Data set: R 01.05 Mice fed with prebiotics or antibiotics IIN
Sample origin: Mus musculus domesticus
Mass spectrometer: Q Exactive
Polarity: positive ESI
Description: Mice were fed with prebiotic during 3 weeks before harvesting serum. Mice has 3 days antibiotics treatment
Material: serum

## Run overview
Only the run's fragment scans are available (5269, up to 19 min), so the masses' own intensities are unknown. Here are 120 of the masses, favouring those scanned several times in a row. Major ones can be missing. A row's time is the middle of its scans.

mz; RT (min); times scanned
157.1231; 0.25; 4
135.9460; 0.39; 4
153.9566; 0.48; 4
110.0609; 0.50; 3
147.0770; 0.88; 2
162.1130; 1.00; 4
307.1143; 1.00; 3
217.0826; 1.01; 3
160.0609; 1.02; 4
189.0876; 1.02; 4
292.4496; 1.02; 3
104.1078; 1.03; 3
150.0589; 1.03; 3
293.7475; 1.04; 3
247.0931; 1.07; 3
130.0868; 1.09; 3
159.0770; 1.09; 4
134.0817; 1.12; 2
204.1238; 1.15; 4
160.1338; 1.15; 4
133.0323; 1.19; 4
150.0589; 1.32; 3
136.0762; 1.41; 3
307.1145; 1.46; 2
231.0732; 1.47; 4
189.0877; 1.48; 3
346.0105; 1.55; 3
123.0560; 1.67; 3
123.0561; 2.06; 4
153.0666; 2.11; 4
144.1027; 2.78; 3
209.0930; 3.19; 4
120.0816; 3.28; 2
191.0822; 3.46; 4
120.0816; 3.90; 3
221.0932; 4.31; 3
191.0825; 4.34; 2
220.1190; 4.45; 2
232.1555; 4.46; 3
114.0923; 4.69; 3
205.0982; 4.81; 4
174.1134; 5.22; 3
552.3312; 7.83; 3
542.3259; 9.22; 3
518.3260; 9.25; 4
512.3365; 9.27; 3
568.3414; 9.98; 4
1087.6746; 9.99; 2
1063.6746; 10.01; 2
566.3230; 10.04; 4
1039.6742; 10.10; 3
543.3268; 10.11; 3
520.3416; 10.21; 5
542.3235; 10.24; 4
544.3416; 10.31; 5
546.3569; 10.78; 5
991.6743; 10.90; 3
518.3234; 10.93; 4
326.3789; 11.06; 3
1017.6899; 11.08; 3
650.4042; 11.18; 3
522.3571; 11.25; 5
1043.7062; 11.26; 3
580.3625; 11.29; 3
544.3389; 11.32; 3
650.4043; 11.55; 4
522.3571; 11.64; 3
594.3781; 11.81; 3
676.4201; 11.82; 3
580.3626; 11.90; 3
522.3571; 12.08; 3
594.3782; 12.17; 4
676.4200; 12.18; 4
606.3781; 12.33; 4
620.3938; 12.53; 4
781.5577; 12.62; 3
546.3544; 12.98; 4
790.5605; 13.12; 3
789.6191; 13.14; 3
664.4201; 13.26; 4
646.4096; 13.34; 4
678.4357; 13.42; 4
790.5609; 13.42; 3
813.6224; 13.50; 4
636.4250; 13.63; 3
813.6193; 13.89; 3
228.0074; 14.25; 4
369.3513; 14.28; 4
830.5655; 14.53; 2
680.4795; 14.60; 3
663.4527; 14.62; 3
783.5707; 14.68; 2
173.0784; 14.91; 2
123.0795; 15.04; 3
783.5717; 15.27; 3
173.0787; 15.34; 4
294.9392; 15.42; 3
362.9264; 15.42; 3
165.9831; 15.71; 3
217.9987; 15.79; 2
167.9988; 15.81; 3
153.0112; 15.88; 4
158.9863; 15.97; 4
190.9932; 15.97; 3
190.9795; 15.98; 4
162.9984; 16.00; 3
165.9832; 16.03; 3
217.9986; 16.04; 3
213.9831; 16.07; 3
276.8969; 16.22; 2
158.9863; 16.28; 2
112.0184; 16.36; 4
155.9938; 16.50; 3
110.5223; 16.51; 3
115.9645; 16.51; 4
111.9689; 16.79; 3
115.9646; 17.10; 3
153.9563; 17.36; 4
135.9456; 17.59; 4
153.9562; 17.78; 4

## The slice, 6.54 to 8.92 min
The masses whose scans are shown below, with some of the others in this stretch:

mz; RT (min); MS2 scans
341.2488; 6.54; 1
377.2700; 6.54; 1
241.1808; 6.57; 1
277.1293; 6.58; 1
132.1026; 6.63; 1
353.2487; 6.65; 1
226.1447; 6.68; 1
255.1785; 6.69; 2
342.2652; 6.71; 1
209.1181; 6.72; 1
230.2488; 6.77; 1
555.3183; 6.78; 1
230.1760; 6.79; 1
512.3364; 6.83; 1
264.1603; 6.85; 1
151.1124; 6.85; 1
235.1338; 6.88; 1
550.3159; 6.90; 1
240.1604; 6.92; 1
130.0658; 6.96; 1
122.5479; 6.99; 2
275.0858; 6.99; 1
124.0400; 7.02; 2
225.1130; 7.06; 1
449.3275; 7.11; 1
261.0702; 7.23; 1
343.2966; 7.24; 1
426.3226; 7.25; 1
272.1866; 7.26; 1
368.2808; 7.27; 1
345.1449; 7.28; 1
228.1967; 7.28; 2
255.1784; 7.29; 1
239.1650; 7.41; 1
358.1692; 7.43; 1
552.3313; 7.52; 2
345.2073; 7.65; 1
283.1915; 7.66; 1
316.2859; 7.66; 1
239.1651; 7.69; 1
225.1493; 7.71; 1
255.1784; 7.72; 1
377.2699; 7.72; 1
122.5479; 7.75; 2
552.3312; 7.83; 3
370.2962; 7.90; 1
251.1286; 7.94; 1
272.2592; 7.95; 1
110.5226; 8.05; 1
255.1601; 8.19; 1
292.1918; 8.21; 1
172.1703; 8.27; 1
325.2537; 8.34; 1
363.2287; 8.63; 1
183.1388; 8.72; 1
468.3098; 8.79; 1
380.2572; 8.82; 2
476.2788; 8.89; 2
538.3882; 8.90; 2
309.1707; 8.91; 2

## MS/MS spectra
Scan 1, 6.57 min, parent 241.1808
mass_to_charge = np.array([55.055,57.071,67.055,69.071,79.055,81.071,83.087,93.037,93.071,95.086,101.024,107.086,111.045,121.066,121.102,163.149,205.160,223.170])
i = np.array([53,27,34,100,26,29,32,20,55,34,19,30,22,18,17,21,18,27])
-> Fragment formulas: 93.071 C7H9+, 69.071 C5H9+, 67.055 C5H7+, 55.055 C4H7+. Composition C14H25O3+; not identified further. Confidence 0.99.

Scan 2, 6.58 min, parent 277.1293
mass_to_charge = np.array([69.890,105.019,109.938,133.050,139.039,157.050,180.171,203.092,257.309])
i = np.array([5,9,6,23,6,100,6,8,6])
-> Peaks explained: 203.092 C9H15O5+, 157.050 C7H9O4+, 139.039 C7H7O3+, 133.050 C5H9O4+, 105.019 C3H5O4+. Likely Triethyl citrate, CCOC(=O)CC(O)(CC(=O)OCC)C(=O)OCC (C12H20O7, [M+H]+). Confidence 0.90.
Possible structures for C12H20O7 [M+H]+ (probability): Triethyl citrate, CCOC(=O)CC(O)(CC(=O)OCC)C(=O)OCC 0.90; not listed 0.10

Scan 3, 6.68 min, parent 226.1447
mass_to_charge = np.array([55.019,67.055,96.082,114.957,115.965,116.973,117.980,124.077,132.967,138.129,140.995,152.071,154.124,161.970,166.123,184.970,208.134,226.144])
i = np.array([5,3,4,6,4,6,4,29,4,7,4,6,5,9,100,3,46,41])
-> Likely formula C12H19NO3 ([M+H]+, ion C12H20NO3+). Confidence 0.77.

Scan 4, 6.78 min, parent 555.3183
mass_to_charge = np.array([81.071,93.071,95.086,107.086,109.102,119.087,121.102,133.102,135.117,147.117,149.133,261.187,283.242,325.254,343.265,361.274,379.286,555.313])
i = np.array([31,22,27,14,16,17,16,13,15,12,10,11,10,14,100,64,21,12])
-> Fragments: 343.265 C23H35O2+, 81.071 C6H9+. Likely CC(CC(=O)O)C1CCC2C3C(O)CC4CC(OC5OC(C(=O)O)C(O)C(O)C5O)CCC4(C)C3CCC12C or a close isomer (C29H46O10, [M+H]+). Confidence 0.79. Likely class: Steroids and steroid derivatives.
Possible structures for C29H46O10 [M+H]+ (probability): CC(CC(=O)O)C1CCC2C3C(O)CC4CC(OC5OC(C(=O)O)C(O)C(O)C5O)CCC4(C)C3CCC12C 0.24; CC(CC(=O)OC1OC(C(=O)O)C(O)C(O)C1O)C1CCC2C3C(O)CC4CC(O)CCC4(C)C3CCC12C 0.04; CC(CC(=O)O)C1CCC2C3CCC4CC(OC5OC(C(=O)O)C(O)C(O)C5O)CCC4(C)C3CC(O)C12C (in silico) 0.03; not listed 0.69

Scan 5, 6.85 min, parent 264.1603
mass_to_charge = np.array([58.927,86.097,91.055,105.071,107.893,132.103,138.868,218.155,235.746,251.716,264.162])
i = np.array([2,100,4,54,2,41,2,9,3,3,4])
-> Assigned product ions: 132.103 C6H14NO2+, 105.071 C8H9+, 86.097 C5H12N+. Likely formula C15H21NO3 ([M+H]+, ion C15H22NO3+). Confidence 0.99. Likely class: Carboxylic acids and derivatives.

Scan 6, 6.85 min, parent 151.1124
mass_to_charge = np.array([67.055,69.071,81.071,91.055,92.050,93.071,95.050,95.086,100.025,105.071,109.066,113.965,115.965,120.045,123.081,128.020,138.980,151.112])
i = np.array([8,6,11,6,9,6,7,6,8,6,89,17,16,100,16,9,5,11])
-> Peaks explained: 123.081 C8H11O+, 109.066 C7H9O+, 81.071 C6H9+, 67.055 C5H7+. Composition C10H15O+; not identified further. Some main peaks are unassigned, so the spectrum may be mixed.

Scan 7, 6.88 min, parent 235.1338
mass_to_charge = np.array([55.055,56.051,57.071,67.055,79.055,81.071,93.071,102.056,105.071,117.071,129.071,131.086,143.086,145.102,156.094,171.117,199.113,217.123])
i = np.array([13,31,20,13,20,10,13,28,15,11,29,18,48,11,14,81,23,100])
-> Ion formula probably C14H19O3+. The call may need more than this one scan. Confidence 0.74.

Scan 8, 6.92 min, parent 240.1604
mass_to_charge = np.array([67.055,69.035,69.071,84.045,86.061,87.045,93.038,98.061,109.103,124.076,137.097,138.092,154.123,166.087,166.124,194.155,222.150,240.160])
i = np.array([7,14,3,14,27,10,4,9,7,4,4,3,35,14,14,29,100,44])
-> Fragments: 222.150 C13H20NO2+, 154.123 C9H16NO+. Likely formula C13H21NO3 ([M+H]+, ion C13H22NO3+). Confidence 0.77.

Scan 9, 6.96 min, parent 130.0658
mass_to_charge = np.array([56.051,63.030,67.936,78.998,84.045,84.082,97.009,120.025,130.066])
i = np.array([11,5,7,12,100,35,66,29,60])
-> Ion formula probably C9H8N+. Some main peaks are unassigned, so the spectrum may be mixed.

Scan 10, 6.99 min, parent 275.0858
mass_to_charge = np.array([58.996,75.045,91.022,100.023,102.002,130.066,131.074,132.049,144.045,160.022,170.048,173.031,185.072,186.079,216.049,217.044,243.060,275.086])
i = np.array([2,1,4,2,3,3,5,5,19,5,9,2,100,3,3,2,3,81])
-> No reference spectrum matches. Candidate ion formulas, none certain: C14H15N2O2S+ 0.88. Assuming C14H15N2O2S+: peaks explained: 185.072 C11H9N2O+, 144.045 C9H6NO+.

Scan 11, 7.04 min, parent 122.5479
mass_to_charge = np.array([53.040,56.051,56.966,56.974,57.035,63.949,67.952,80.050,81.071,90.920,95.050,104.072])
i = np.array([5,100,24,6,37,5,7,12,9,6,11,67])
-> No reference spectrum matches. No formula scored well.

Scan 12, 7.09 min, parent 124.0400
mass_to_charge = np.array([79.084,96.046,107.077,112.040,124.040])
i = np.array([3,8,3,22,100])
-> Likely formula C6H5NO2 ([M+H]+, ion C6H6NO2+). Confidence 0.73.

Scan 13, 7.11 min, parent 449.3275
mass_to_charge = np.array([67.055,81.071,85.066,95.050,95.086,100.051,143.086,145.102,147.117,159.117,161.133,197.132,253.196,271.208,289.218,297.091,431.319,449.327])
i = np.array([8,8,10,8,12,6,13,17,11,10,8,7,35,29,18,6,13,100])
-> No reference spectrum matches. No formula scored well. Losses from the precursor: H2O to 431.319. Fragments with one fitting formula: 145.102 C11H13+, 143.086 C11H11+, 95.086 C7H11+, 85.066 C5H9O+, 67.055 C5H7+.

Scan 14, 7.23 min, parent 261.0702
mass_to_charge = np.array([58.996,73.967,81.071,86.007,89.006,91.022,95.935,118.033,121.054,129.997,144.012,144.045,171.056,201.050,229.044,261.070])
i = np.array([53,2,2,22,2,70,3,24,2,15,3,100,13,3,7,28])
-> Composition C13H13N2O2S+; not identified further. Confidence 0.90.

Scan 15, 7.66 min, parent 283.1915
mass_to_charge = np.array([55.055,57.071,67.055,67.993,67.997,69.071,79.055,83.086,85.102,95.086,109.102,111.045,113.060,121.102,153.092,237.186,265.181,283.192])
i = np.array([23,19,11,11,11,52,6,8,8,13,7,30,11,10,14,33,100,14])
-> Assigned ions: 265.181 C16H25O3+, 237.186 C15H25O2+, 111.045 C6H7O2+, 69.071 C5H9+. Likely formula C16H26O4 ([M+H]+, ion C16H27O4+). Confidence 0.78.

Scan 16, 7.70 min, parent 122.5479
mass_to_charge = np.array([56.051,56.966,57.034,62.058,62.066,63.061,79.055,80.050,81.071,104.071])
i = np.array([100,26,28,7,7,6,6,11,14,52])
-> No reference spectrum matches. No formula scored well.

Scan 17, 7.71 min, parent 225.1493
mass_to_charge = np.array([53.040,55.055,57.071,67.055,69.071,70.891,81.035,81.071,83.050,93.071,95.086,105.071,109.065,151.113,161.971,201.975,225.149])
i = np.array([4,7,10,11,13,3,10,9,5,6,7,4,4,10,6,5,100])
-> Assigned product ions: 81.035 C5H5O+, 69.071 C5H9+, 67.055 C5H7+. Composition C13H21O3+; not identified further. Confidence 0.99.
Possible structures for C13H20O3 [M+H]+ (probability): CCCCCC=CC=CC(=O)OCC1CO1 (in silico) 0.07; methyl 2-(4-oxo-5-pentylcyclopent-2-en-1-yl)acetate, CCCCCC1C(=O)C=CC1CC(=O)OC 0.05; not listed 0.88

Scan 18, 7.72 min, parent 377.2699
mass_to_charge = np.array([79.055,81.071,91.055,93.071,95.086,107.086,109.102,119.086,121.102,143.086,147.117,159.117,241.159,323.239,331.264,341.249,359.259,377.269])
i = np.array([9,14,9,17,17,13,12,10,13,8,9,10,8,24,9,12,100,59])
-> Assigned ions: 359.259 C23H35O3+, 323.239 C23H31O+. Level 3: related to the [M+H-H2O]+ ion of Deoxycholic acid, CC(CCC(=O)O)C1CCC2C3CCC4CC(O)CCC4(C)C3CC(O)C12C, with +O -CH2 (+1.9793 Da). Ion formula C23H37O4+. The link is tentative.

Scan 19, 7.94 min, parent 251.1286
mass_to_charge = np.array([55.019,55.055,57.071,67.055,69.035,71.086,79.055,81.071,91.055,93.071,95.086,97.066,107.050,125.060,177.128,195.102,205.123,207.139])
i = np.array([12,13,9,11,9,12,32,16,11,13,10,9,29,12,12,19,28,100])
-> Assigned product ions: 207.139 C13H19O2+, 195.102 C11H15O3+, 107.050 C7H7O+, 93.071 C7H9+, 81.071 C6H9+, 79.055 C6H7+. Composition C14H19O4+; not identified further. Confidence 0.99.

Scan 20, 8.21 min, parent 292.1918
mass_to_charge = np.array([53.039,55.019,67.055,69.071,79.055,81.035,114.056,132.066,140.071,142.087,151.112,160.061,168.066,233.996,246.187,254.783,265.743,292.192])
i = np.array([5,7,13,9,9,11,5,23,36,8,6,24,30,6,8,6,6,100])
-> Peaks explained: 168.066 C8H10NO3+, 140.071 C7H10NO2+, 132.066 C5H10NO3+. Ion formula probably C17H26NO3+. Confidence 0.86.
Possible structures for C17H25NO3 [M+H]+ (probability): CC(C)=CCCC(C)=CCCC1=CC(=O)N(CC(=O)O)C1 0.06; CC(C)=CCCC(C)=CCCC1=CCN(CC(=O)O)C1=O 0.05; not listed 0.89

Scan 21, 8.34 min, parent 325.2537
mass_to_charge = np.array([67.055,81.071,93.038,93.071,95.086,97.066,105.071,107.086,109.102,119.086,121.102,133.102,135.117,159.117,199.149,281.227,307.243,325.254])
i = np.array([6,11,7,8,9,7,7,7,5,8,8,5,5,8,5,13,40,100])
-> Assigned product ions: 307.243 C23H31+, 281.227 C21H29+, 95.086 C7H11+, 81.071 C6H9+. Composition C23H33O+; not identified further. Confidence 0.95.

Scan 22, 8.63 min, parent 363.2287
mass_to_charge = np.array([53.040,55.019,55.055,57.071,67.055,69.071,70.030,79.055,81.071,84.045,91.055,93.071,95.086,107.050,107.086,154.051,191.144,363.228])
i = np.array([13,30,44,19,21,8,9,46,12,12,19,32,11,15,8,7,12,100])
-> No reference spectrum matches. Candidate ion formulas, none certain: C20H31N2O4+ 0.79. The first would be C20H30N2O4 as [M+H]+. Assuming C20H31N2O4+: assigned ions: 93.071 C7H9+, 91.055 C7H7+, 79.055 C6H7+, 67.055 C5H7+, 55.055 C4H7+, 55.019 C3H3O+.

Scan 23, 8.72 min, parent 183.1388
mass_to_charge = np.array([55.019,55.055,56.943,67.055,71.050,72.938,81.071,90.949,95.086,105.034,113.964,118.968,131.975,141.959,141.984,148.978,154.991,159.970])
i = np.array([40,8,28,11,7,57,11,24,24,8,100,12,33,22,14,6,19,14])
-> Assigned ions: 95.086 C7H11+, 81.071 C6H9+, 71.050 C4H7O+, 67.055 C5H7+, 55.055 C4H7+, 55.019 C3H3O+. Likely formula C11H18O2 ([M+H]+, ion C11H19O2+). Some main peaks are unassigned, so the spectrum may be mixed.

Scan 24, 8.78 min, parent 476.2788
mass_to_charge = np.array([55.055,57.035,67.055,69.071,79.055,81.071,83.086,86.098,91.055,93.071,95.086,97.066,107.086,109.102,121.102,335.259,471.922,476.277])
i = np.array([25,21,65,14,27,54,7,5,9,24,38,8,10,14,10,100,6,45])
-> Fragments: 81.071 C6H9+, 67.055 C5H7+. Fragments are those of a lysophosphatidylethanolamine. Mass fits LPE 18:3, C23H42NO7P, as [M+H]+.

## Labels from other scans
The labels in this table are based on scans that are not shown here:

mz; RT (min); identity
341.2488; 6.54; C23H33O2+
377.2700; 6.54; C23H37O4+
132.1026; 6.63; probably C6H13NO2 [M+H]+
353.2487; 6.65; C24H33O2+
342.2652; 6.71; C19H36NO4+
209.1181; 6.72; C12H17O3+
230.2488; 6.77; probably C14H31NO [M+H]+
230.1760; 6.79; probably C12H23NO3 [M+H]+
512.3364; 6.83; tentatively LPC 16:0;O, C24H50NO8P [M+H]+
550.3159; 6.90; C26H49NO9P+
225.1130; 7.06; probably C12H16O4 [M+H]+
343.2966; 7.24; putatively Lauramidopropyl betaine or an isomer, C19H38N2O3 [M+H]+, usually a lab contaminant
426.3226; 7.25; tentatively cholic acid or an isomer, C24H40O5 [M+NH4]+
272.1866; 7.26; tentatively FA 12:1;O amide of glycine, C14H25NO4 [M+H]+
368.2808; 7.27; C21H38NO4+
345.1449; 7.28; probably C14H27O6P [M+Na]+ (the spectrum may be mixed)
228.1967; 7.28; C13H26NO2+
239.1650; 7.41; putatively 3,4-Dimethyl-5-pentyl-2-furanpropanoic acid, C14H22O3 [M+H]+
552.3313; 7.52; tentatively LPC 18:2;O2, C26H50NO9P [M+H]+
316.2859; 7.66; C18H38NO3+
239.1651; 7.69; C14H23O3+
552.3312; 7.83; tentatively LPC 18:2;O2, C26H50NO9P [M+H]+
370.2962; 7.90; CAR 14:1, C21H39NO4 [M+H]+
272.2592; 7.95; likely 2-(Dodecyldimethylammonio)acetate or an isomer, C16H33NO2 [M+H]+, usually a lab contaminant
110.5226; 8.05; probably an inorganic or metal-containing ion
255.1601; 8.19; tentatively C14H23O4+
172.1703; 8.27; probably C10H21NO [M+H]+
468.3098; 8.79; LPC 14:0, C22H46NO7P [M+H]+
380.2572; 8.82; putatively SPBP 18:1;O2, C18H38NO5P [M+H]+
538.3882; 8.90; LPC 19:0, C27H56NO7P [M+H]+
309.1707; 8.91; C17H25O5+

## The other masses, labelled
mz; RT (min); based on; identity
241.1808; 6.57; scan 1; C14H25O3+
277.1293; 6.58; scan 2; likely Triethyl citrate, C12H20O7 [M+H]+, usually a lab contaminant
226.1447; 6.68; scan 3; probably C12H19NO3 [M+H]+
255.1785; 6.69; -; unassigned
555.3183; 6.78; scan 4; likely CC(CC(=O)O)C1CCC2C3C(O)CC4CC(OC5OC(C(=O)O)C(O)C(O)C5O)CCC4(C)C3CCC12C or an isomer, C29H46O10 [M+H]+
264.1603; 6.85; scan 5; probably C15H21NO3 [M+H]+
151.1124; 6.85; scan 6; probably C10H15O+ (the spectrum may be mixed)
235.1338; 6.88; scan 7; tentatively C14H19O3+
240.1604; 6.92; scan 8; probably C13H21NO3 [M+H]+
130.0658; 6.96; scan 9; tentatively C9H8N+ (the spectrum may be mixed)
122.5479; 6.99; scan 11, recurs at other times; unassigned (perhaps background, or a peak's tail)
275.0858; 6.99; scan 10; unassigned
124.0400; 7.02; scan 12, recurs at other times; probably C6H5NO2 [M+H]+ (perhaps background, or a peak's tail)
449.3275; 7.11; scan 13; unassigned
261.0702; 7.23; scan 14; C13H13N2O2S+
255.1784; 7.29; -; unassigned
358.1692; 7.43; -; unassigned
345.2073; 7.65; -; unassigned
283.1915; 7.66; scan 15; probably C16H26O4 [M+H]+
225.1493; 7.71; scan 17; C13H21O3+
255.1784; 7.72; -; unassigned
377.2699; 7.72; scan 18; C23H37O4+
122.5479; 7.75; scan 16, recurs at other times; unassigned (perhaps background, or a peak's tail)
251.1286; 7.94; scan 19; C14H19O4+
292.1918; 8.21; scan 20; tentatively C17H26NO3+
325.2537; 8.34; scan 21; C23H33O+
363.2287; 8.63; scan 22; unassigned
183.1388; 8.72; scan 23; probably C11H18O2 [M+H]+ (the spectrum may be mixed)
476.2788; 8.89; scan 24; LPE 18:3, C23H42NO7P [M+H]+